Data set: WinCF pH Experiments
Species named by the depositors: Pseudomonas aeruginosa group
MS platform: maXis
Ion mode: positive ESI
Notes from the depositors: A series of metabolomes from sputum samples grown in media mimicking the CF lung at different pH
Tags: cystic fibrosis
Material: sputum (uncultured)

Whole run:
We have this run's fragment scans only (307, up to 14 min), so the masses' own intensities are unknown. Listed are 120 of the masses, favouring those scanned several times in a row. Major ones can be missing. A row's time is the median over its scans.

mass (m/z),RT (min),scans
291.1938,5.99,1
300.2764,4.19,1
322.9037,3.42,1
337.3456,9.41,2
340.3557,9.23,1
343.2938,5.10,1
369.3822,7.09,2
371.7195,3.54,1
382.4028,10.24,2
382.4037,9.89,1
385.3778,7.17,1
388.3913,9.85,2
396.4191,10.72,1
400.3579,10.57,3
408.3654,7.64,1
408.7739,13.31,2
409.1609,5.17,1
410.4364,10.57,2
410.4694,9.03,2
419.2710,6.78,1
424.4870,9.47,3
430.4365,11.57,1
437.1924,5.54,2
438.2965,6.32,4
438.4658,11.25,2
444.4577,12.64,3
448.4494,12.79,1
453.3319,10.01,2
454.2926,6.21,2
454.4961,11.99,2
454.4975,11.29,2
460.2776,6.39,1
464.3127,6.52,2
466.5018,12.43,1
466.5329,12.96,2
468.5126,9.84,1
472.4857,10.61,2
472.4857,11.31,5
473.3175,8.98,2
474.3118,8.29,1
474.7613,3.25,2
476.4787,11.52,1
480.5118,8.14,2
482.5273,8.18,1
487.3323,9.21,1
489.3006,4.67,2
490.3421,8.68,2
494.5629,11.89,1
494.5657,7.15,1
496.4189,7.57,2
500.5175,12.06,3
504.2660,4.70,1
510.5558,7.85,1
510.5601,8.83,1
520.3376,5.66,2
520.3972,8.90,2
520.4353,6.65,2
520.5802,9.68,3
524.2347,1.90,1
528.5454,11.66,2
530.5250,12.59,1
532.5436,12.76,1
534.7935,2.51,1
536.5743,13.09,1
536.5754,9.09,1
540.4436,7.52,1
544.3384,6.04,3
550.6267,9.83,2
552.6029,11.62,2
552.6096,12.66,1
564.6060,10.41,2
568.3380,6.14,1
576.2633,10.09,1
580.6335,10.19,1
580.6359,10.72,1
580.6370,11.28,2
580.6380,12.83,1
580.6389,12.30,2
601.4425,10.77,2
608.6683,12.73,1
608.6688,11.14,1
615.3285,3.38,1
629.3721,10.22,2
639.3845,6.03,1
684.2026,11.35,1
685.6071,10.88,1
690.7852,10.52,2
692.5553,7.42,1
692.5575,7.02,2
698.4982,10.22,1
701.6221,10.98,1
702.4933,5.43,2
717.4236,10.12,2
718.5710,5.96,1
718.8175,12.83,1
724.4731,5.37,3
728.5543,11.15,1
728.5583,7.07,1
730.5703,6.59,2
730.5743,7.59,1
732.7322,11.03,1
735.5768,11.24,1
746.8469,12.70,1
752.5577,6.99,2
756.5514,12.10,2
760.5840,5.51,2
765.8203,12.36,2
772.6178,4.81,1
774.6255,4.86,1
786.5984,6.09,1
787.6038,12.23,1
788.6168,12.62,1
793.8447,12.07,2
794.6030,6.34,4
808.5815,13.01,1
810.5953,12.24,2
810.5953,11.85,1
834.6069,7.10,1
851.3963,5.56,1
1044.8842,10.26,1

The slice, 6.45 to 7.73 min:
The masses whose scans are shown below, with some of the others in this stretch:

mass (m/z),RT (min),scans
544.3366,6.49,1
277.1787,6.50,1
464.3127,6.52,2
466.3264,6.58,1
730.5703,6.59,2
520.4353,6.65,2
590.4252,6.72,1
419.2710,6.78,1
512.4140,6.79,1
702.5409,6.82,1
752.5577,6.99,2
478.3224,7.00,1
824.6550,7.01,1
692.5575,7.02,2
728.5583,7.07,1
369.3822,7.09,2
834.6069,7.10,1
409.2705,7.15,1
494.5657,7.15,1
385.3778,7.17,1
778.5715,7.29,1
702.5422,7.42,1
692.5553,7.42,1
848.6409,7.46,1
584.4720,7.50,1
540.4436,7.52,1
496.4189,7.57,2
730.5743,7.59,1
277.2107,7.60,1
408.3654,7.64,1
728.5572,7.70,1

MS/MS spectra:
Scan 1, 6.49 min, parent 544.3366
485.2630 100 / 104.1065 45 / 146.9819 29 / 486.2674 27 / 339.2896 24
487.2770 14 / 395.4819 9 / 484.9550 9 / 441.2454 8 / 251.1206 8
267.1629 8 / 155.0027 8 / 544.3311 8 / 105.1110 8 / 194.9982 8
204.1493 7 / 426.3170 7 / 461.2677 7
Likely formula C26H52NO7P ([M+Na]+, ion C26H52NNaO7P+).
Fragment ions:
  544.3311 C26H52NNaO7P+ precursor
  487.2770 C23H45NaO7P+ loss of C3H7N
  485.2630 C23H43NaO7P+ loss of C3H9N
  461.2677 C23H42O7P+
  339.2896 C21H39O3+
  146.9819 C2H5NaO4P+
  104.1065 C5H14NO+

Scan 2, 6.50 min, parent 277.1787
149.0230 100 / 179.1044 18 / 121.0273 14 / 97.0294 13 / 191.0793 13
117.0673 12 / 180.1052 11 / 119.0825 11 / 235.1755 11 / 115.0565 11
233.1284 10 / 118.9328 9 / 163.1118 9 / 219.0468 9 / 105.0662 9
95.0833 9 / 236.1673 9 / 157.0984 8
Likely formula C17H24O3 ([M+H]+, ion C17H25O3+). A better scan would help confirm this.
Fragment ions:
  163.1118 C11H15O+
  149.0230 C8H5O3+
  121.0273 C7H5O2+

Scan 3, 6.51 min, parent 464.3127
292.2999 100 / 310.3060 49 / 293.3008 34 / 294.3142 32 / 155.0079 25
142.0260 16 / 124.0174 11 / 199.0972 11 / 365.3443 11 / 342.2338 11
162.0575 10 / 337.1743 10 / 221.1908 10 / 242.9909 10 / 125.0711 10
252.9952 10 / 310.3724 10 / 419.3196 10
A weak lead: LPE O-18:2, C23H46NO6P, [M+H]+.

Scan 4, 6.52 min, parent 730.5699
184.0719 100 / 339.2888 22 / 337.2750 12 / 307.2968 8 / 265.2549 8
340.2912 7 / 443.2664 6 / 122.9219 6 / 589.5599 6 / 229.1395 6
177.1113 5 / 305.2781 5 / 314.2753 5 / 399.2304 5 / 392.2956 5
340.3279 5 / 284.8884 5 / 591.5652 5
Tentative composition C41H81NO7P+. A better scan would help confirm this.
Fragment ions:
  392.2956 C27H38NO+
  339.2888 C21H39O3+
  337.2750 C21H37O3+

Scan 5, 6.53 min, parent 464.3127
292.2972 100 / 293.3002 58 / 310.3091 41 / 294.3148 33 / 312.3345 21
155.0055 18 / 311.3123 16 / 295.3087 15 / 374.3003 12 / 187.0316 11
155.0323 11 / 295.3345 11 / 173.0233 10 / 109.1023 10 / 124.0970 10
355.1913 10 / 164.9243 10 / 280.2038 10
Tentative composition C23H47NO6P+.

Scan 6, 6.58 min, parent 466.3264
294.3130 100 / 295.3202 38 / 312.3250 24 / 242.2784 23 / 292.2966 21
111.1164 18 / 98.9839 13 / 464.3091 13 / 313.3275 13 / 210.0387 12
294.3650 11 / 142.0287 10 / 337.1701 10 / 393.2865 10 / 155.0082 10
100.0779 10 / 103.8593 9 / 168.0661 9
Tentative composition C23H49NO6P+. A better scan would help confirm this.

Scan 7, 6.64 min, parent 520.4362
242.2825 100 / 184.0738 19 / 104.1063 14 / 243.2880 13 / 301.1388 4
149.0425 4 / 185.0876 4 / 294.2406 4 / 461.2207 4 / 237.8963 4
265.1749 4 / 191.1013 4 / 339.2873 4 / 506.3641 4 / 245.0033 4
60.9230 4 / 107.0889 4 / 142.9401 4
Tentative composition C32H58NO4+.
Fragment ions:
  339.2873 C21H39O3+
  294.2406 C18H32NO2+
  242.2825 C16H36N+
  104.1063 C5H14NO+

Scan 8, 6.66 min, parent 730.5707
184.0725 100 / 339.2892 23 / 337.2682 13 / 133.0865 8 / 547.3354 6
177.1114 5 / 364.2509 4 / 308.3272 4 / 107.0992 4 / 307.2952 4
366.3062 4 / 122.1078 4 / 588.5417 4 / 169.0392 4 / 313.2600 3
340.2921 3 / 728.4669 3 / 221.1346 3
Tentative composition C41H81NO7P+. A better scan would help confirm this.
Fragment ions:
  339.2892 C21H39O3+
  184.0725 C5H15NO4P+

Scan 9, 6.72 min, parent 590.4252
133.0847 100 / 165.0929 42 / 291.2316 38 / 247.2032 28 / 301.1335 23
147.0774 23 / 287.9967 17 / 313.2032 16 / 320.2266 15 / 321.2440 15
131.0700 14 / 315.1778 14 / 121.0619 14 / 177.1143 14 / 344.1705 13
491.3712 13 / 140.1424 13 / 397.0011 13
[M+NH4]+ of C31H56O9; best candidate, uncertain: CCCCCCCCCc1ccc(OCCOCCOCCOCCOCCOCCOCCOCCO)cc1.

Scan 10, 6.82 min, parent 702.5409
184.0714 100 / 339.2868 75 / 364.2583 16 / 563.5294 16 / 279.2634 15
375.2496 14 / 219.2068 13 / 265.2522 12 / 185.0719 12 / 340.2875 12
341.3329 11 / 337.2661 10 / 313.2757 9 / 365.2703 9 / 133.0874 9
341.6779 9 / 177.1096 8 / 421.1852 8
Tentative composition C39H77NO7P+.

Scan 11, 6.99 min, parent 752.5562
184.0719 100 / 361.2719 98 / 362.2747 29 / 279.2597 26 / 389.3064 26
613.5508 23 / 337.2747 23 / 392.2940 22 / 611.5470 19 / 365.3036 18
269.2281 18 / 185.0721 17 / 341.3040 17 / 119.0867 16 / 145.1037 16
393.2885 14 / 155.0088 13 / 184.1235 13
Composition C43H79NO7P+; not identified further.
Fragment ions:
  613.5508 C41H73O3+
  393.2885 C23H39NO4+•
  389.3064 C25H41O3+
  365.3036 C23H41O3+
  361.2719 C23H37O3+
  341.3040 C21H41O3+
  337.2747 C21H37O3+
  184.1235 C14H16+•
  184.0719 C5H15NO4P+

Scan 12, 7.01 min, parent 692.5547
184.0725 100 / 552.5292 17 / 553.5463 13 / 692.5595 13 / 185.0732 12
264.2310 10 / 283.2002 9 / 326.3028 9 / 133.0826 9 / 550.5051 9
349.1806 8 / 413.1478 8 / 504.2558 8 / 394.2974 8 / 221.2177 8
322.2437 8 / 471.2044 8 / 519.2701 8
[M+H]+ of PC O-30:0, C38H78NO7P (rule-based lipid annotation).
Fragment ions:
  326.3028 C20H40NO2+
  264.2310 C17H30NO+
  184.0725 C5H15NO4P+

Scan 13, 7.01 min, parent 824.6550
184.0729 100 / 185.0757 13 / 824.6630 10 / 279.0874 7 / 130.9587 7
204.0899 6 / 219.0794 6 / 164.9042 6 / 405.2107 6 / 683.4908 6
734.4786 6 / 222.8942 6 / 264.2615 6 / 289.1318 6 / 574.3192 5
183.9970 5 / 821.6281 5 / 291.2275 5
[M+H]+ of PC O-40:4, C48H90NO7P (rule-based lipid annotation). Only the total of carbons and double bonds is known.
Fragment ions:
  219.0794 C16H11O+
  184.0729 C5H15NO4P+

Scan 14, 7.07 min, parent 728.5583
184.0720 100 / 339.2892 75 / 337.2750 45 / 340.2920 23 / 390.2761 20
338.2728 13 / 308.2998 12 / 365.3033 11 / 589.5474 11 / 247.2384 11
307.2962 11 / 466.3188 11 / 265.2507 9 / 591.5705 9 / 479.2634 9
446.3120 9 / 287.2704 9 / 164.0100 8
Tentative composition C41H79NO7P+. Class: Glycerophospholipids.
Fragment ions:
  591.5705 C39H75O3+
  365.3033 C23H41O3+
  339.2892 C21H39O3+
  337.2750 C21H37O3+
  265.2507 C18H33O+
  184.0720 C5H15NO4P+
  164.0100 C4H7NO4P+

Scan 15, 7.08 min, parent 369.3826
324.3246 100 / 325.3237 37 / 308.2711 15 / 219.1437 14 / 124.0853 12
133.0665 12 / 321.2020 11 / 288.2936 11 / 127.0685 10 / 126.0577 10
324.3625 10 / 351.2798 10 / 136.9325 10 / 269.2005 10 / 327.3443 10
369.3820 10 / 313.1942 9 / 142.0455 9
Tentative composition C23H49N2O+.

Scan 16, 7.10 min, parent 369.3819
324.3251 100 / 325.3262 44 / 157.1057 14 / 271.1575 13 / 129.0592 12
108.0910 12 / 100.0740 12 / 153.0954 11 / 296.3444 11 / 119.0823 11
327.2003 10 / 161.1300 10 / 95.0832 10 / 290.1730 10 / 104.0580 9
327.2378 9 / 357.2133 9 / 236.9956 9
Tentative composition C23H49N2O+. A better scan would help confirm this. Some main peaks are unassigned, so the spectrum may be mixed.

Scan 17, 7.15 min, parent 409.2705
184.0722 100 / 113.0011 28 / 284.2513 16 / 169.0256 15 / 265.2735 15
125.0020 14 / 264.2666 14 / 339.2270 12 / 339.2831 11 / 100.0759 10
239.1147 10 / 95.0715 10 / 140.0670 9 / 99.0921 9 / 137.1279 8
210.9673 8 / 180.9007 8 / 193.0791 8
Small ions: 100.0759 C5H10NO+, 99.0921 C5H11N2+. No formula scored well. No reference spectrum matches.

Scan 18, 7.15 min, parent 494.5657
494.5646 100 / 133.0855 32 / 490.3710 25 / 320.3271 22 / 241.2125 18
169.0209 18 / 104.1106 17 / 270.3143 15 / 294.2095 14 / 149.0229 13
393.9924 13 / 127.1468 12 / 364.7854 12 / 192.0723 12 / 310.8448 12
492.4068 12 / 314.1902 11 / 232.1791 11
Tentative composition C34H72N+. Some main peaks are unassigned, so the spectrum may be mixed.

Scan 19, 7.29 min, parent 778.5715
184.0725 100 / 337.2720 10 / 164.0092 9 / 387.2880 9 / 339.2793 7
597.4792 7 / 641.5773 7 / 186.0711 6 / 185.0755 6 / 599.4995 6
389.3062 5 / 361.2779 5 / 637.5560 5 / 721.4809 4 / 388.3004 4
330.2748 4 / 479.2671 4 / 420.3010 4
Tentative composition C45H81NO7P+.
Fragment ions:
  637.5560 C43H73O3+
  599.4995 C39H67O4+
  389.3062 C25H41O3+
  388.3004 C28H38N+
  387.2880 C25H39O3+
  337.2720 C21H37O3+
  184.0725 C5H15NO4P+

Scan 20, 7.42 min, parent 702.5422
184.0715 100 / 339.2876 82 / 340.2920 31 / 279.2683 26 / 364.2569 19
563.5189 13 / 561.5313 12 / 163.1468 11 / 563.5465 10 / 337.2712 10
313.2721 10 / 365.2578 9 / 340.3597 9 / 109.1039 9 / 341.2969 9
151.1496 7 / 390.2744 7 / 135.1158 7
Formula only (level 4): ion C39H77NO7P+; adduct uncertain.
Fragment ions:
  390.2744 C20H41NO4P+
  339.2876 C21H39O3+
  337.2712 C21H37O3+
  313.2721 C19H37O3+
  279.2683 C19H35O+
  163.1468 C12H19+
  135.1158 C10H15+

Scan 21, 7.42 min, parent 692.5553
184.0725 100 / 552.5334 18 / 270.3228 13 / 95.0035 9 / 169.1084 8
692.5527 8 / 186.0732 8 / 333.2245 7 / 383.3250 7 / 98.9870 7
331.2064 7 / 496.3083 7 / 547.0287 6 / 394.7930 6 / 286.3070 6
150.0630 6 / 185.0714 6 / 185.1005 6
ether phosphatidylcholine; PC O-30:0; C38H78NO7P; [M+H]+. Sum composition; the individual chains are not resolved.
Fragment ions:
  692.5527 C38H79NO7P+ precursor
  552.5334 C35H70NO3+
  184.0725 C5H15NO4P+

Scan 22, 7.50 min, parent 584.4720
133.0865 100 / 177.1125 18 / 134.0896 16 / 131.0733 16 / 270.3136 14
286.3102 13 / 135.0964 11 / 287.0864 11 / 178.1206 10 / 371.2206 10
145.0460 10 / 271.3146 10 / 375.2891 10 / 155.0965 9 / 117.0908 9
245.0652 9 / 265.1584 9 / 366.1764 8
Likely formula C30H62O9 ([M+NH4]+, ion C30H66NO9+).
Fragment ions:
  286.3102 C18H40NO+
  270.3136 C18H40N+
  177.1125 C8H17O4+
  133.0865 C6H13O3+
  117.0908 C6H13O2+
Chance of each structure for C30H62O9 [M+NH4]+:
  CCCCCCCCCCCCCCOCCOCCOCCOCCOCCOCCOCCOCCO: 0.45
  CCCCCCCCOCCOCCOCCOCCOCCOCCOCCOCCOCCCCCC: 0.03
  not listed: 0.52

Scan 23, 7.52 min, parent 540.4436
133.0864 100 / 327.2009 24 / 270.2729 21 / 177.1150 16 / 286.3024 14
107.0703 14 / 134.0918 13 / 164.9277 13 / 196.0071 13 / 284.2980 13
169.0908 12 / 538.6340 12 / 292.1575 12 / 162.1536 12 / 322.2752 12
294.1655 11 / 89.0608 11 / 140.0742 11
Tentative composition C28H62NO8+. A better scan would help confirm this.

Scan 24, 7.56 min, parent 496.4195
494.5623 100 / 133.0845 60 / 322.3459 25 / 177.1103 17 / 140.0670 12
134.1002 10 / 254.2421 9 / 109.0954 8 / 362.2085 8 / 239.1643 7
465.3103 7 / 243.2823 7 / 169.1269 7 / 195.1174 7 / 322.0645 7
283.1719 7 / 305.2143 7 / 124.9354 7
Tentative composition C26H58NO7+.

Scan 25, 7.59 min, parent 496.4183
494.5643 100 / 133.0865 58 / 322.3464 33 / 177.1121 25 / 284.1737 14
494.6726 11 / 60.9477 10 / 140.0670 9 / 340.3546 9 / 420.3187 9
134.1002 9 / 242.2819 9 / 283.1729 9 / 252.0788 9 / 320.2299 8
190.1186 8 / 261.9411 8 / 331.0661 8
Tentative composition C26H58NO7+. A better scan would help confirm this.

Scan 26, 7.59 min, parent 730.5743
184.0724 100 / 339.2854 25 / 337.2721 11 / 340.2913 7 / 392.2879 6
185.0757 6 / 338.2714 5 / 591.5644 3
Composition C41H81NO7P+; not identified further.
Fragment ions:
  337.2721 C21H37O3+
  184.0724 C5H15NO4P+

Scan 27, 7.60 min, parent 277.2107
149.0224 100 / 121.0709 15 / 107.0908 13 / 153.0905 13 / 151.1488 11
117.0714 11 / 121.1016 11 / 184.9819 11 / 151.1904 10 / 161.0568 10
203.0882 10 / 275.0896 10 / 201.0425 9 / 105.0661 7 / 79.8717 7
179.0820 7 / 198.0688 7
No formula scored well. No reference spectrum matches.

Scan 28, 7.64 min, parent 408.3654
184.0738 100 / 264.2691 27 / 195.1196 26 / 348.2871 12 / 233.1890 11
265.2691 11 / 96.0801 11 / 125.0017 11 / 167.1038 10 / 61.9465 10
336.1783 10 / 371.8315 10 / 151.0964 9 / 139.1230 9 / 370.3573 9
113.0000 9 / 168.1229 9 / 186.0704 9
Small ions: 139.1230 C8H15N2+, 96.0801 C6H10N+. No formula scored well. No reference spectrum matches.

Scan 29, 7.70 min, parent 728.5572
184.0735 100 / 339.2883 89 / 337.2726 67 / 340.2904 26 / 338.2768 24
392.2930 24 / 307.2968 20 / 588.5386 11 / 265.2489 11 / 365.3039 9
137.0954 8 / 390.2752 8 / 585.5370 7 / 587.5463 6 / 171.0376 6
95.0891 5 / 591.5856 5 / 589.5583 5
Composition C41H79NO7P+; not identified further.
Fragment ions:
  589.5583 C39H73O3+
  585.5370 C36H74O3P+
  390.2752 C20H41NO4P+
  365.3039 C23H41O3+
  339.2883 C21H39O3+
  337.2726 C21H37O3+
  184.0735 C5H15NO4P+
  137.0954 C9H13O+

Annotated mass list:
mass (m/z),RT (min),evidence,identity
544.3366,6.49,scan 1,probably C26H52NO7P [M+Na]+
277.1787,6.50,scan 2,probably C17H24O3 [M+H]+
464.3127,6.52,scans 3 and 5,"tentatively LPE O-18:2, C23H46NO6P [M+H]+"
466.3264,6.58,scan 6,tentatively C23H49NO6P+
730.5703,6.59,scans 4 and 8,tentatively C41H81NO7P+
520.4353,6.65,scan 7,tentatively C32H58NO4+
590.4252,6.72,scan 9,"tentatively CCCCCCCCCc1ccc(OCCOCCOCCOCCOCCOCCOCCOCCO)cc1, C31H56O9 [M+NH4]+, usually a lab contaminant"
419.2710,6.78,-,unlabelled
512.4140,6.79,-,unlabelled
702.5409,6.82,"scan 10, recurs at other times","tentatively C39H77NO7P+ (perhaps background, or a peak's tail)"
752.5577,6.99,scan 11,C43H79NO7P+
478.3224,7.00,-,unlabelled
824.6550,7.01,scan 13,"PC O-40:4, C48H90NO7P [M+H]+"
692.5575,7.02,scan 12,"PC O-30:0, C38H78NO7P [M+H]+"
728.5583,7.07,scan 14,tentatively C41H79NO7P+
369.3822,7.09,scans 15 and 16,tentatively C23H49N2O+
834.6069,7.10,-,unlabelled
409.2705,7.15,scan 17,unlabelled
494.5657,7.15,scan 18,tentatively C34H72N+ (the spectrum may be mixed)
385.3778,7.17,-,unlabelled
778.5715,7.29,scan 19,tentatively C45H81NO7P+
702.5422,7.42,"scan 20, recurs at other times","C39H77NO7P+ (perhaps background, or a peak's tail)"
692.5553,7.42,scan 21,"PC O-30:0, C38H78NO7P [M+H]+"
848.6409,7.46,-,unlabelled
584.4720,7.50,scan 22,probably C30H62O9 [M+NH4]+
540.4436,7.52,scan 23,tentatively C28H62NO8+
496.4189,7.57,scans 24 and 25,tentatively C26H58NO7+
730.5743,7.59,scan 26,C41H81NO7P+
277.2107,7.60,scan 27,unlabelled
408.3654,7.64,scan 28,unlabelled
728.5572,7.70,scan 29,C41H79NO7P+